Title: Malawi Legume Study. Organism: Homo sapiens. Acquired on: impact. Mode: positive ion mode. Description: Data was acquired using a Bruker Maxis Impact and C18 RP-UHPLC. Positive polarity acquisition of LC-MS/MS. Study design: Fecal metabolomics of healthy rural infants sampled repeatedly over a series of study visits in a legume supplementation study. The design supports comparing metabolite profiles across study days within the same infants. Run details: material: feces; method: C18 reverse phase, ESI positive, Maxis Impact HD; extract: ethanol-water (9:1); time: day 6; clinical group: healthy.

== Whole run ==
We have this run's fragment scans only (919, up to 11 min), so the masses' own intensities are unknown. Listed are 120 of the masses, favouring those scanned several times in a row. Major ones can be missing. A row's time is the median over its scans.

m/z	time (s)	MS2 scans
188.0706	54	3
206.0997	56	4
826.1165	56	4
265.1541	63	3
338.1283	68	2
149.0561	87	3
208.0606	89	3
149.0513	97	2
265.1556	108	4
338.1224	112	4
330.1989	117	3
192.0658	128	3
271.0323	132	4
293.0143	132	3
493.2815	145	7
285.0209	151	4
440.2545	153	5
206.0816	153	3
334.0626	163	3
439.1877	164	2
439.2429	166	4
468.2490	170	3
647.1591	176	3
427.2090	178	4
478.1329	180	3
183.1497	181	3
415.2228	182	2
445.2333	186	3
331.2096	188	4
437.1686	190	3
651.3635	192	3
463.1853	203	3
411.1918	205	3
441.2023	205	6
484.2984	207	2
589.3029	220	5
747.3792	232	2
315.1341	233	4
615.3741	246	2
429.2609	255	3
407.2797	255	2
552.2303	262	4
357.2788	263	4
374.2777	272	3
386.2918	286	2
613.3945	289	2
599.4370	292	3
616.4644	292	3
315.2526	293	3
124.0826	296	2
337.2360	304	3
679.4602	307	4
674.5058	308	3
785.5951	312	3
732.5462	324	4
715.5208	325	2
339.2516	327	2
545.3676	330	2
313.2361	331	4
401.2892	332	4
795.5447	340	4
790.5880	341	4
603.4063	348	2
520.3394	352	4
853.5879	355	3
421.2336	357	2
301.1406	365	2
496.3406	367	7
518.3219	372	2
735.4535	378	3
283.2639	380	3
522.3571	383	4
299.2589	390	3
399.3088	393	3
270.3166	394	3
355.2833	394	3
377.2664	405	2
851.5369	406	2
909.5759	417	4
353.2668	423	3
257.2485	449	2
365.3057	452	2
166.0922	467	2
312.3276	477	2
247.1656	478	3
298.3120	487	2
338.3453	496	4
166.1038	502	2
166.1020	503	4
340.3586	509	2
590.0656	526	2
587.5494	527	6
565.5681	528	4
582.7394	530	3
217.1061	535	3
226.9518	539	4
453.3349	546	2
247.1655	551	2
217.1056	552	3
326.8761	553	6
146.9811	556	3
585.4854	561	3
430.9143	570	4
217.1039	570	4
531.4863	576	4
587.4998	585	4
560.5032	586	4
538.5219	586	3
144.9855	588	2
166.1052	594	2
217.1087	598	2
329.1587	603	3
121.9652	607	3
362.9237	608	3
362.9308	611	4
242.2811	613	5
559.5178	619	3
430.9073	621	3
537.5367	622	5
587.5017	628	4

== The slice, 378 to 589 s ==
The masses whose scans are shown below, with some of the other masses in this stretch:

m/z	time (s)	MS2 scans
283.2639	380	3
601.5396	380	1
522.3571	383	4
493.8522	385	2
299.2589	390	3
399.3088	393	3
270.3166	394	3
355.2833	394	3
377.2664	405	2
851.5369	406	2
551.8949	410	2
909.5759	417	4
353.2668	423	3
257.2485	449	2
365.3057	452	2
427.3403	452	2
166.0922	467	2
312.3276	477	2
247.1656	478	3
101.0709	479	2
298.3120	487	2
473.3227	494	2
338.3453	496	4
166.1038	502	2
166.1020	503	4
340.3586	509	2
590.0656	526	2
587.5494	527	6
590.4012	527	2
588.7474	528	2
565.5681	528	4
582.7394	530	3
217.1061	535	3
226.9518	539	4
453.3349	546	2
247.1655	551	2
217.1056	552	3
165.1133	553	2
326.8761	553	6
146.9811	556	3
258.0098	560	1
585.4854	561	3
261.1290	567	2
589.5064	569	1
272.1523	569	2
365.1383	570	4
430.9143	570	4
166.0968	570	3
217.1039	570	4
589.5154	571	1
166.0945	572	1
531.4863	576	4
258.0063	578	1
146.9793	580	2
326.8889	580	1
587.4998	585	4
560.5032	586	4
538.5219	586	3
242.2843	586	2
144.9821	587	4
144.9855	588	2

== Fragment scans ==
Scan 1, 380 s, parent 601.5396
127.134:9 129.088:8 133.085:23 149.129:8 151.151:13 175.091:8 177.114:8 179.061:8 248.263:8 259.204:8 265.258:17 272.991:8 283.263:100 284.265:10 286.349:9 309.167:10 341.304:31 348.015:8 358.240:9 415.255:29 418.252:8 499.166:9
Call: Ion formula C36H73O6+; adduct and structure open.
Peak formulas, by exact mass:
- 259.204 C18H27O+
- 283.263 C18H35O2+
- 341.304 C21H41O3+

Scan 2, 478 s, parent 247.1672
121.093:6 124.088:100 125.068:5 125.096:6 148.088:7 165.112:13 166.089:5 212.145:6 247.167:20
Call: Ion formula C12H19N6+; adduct and structure open.
Peak formulas, by exact mass:
- 124.088 C6H10N3+
- 148.088 C8H10N3+ (C4H9N3 lost)
- 165.112 C8H13N4+ (C4H6N2 lost)
- 247.167 C12H19N6+ precursor

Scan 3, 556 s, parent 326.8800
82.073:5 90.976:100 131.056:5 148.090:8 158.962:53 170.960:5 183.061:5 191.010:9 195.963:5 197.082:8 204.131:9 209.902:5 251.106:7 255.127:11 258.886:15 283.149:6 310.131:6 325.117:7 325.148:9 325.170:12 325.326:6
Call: Reads as inorganic or metal-containing ion. This scan alone may not settle the call.

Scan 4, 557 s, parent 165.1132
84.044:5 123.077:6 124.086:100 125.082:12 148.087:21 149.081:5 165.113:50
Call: Best ion formula, uncertain: C8H13N4+. This scan alone may not settle the call.
Peak formulas, by exact mass:
- 124.086 C6H10N3+ (C2H3N lost)
- 125.082 C5H9N4+ (C3H4 lost)
- 148.087 C8H10N3+ (NH3 lost)
- 165.113 C8H13N4+ precursor

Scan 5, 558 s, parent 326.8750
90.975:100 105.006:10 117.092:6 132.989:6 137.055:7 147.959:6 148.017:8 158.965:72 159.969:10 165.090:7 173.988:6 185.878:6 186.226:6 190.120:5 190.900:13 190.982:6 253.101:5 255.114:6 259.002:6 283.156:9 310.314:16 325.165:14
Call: Probably not a sample metabolite as such: salt cluster ion, C2H4O4Cl2F3Na3K+. This scan alone may not settle the call.

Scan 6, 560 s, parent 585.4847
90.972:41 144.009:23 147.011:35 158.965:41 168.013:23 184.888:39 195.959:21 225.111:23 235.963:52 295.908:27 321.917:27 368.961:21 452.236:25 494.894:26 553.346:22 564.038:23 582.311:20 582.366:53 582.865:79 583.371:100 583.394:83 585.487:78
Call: Best ion formula, uncertain: C38H65O4+. This scan alone may not settle the call. Some main peaks are unassigned, so the spectrum may be mixed.

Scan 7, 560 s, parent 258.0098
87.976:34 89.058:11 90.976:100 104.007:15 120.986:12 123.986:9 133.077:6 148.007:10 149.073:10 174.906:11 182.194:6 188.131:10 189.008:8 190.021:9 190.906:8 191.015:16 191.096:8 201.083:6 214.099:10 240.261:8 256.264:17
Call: Reads as inorganic or metal-containing ion. This scan alone may not settle the call.

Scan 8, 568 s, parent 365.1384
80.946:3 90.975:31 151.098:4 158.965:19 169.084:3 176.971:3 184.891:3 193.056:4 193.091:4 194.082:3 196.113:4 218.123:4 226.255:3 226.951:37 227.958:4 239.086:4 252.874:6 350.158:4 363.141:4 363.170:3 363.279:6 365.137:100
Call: Best ion formula, uncertain: C20H22NaO5+. This scan alone may not settle the call.

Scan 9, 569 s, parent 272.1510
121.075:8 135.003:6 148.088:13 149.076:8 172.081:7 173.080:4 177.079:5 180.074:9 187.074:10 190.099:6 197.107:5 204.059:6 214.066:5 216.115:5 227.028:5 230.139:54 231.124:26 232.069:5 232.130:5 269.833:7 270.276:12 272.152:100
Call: Losses from the precursor: C2H2O to 230.139.

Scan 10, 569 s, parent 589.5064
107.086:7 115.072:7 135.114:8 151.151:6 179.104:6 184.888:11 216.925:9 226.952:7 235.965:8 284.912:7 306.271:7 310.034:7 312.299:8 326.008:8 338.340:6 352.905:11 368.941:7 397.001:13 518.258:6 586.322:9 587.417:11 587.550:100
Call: Low-mass fragments fit 107.086 C8H11+.

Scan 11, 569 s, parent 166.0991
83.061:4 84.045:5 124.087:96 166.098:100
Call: Ion C8H12N3O+, likely [M+H]+ of C8H11N3O; structure open.
Peak formulas, by exact mass:
- 83.061 C4H7N2+ (C4H5NO lost)
- 84.045 C4H6NO+ (C4H6N2 lost)
- 124.087 C6H10N3+ (C2H2O lost)
- 166.098 C8H12N3O+ precursor
Structure candidates for C8H11N3O [M+H]+, most likely first:
- 0.08 CC(=O)Nc1ccc(C)c(N)n1 (in silico)
- 0.08 N-(2,4-diaminophenyl)acetamide, CC(=O)Nc1ccc(N)cc1N
- 0.04 CC(=O)Nc1nc(N)ccc1C (in silico)
- 0.04 CC(=O)Nc1cc(C)cc(N)n1 (in silico)
- 0.76 something else

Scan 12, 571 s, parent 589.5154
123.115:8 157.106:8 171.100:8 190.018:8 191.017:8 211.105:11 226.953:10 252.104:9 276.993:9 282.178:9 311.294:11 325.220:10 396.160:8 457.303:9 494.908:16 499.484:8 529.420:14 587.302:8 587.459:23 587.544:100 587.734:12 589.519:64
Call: Best ion formula, uncertain: C38H69O4+. This scan alone may not settle the call.

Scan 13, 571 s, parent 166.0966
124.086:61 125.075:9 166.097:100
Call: Ion C8H12N3O+, likely [M+H]+ of C8H11N3O; structure open. This scan alone may not settle the call.
Peak formulas, by exact mass:
- 124.086 C6H10N3+ (C2H2O lost)
- 166.097 C8H12N3O+ precursor

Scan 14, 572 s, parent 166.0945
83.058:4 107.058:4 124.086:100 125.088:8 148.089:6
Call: Best ion formula, uncertain: C10H13O2+. What was isolated is the M+1 isotope of that ion.

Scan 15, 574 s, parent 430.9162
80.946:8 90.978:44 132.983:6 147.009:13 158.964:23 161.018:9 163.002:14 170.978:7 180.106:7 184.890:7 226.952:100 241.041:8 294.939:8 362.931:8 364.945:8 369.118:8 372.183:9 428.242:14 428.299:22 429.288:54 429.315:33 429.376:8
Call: Reads as salt cluster ion. This scan alone may not settle the call.

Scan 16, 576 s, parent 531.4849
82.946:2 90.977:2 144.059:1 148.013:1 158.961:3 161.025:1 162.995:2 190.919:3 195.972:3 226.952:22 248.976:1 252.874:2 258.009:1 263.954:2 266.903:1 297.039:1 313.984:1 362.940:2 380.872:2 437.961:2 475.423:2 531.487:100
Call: Ion formula C32H64N2NaO2+; adduct and structure open. Another ion of the same compound would help confirm this.

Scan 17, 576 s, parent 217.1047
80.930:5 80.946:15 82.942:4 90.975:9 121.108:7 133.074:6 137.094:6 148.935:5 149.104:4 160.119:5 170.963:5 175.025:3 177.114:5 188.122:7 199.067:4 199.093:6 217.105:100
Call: Reads as inorganic or metal-containing ion. This scan alone may not settle the call.

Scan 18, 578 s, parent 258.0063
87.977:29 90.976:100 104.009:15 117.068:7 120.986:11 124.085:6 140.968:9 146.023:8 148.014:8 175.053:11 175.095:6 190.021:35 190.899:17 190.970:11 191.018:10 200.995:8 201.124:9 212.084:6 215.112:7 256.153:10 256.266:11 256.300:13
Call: Reads as inorganic or metal-containing ion. This scan alone may not settle the call.

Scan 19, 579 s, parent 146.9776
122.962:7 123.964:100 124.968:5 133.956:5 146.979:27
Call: Reads as inorganic or metal-containing ion.

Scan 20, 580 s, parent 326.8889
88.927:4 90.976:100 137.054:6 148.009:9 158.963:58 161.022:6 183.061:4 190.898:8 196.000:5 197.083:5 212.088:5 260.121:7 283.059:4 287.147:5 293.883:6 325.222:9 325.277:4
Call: Reads as inorganic or metal-containing ion.

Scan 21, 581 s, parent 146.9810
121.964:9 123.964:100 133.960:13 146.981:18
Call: Reads as inorganic or metal-containing ion.

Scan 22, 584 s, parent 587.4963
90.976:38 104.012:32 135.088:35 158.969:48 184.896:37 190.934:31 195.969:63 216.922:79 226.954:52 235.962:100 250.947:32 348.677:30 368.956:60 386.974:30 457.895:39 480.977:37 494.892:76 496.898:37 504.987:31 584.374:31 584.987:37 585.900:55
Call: Best ion formula, uncertain: C36H68NaO4+. Another ion of the same compound would help confirm this.

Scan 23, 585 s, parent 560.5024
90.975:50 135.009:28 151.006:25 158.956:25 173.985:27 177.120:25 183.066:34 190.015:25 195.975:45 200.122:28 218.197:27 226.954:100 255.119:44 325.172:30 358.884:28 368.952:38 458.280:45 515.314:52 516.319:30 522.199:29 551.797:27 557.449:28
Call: Best ion formula, uncertain: C36H66NO3+. This scan alone may not settle the call.

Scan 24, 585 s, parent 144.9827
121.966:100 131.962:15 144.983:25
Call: Reads as inorganic or metal-containing ion.

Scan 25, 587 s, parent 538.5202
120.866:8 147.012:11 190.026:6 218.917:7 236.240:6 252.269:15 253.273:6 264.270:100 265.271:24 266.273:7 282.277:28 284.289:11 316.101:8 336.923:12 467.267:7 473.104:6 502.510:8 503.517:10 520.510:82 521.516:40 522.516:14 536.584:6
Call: Lipid: Cer 18:1;O2/16:0 (C34H67NO3, [M+H]+).
Peak formulas, by exact mass:
- 252.269 C17H34N+
- 264.270 C18H34N+
- 282.277 C18H36NO+
- 520.510 C34H66NO2+ (H2O lost)

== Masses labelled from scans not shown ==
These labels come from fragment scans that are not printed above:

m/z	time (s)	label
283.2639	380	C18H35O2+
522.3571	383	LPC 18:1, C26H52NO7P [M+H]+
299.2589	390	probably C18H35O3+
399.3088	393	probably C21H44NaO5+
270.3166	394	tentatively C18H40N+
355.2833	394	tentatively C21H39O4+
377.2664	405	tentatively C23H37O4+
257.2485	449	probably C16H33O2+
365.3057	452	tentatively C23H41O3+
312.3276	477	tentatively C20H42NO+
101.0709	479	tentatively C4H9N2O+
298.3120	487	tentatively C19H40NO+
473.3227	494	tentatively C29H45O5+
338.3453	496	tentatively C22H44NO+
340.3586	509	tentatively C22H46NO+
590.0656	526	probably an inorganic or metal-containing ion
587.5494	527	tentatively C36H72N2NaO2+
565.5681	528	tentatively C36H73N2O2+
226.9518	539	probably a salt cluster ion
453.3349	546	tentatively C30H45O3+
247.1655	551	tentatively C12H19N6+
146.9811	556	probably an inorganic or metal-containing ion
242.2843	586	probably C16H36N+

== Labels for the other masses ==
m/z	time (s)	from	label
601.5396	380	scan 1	C36H73O6+
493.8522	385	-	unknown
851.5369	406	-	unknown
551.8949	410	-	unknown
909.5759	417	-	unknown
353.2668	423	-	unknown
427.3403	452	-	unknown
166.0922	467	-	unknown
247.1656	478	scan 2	C12H19N6+
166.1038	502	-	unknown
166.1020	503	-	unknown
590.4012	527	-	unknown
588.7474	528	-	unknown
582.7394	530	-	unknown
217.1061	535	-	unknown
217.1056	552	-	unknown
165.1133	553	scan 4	tentatively C8H13N4+
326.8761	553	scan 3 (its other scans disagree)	probably an inorganic or metal-containing ion
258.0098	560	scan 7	probably an inorganic or metal-containing ion
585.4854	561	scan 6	tentatively C38H65O4+ (the spectrum may be mixed)
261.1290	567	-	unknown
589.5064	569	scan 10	unknown
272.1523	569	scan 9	unknown
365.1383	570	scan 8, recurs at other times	tentatively C20H22NaO5+ (perhaps background, or a peak's tail)
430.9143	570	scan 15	probably a salt cluster ion
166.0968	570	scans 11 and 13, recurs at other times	probably C8H11N3O [M+H]+ (perhaps background, or a peak's tail)
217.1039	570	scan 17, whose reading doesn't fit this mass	unknown
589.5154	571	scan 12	tentatively C38H69O4+
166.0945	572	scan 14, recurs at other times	perhaps an isotope peak of C10H13O2+ (perhaps background, or a peak's tail)
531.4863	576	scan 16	probably C32H64N2NaO2+
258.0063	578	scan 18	probably an inorganic or metal-containing ion
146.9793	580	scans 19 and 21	probably an inorganic or metal-containing ion
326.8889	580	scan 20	probably an inorganic or metal-containing ion
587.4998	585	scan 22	tentatively C36H68NaO4+
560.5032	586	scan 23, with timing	tentatively C36H66NO3+, though it may just be [M+Na]+ of the molecule that gives 538.5219 (Cer 18:1;O2/16:0)
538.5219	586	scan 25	Cer 18:1;O2/16:0, C34H67NO3 [M+H]+
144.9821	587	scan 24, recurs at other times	probably an inorganic or metal-containing ion (perhaps background, or a peak's tail)
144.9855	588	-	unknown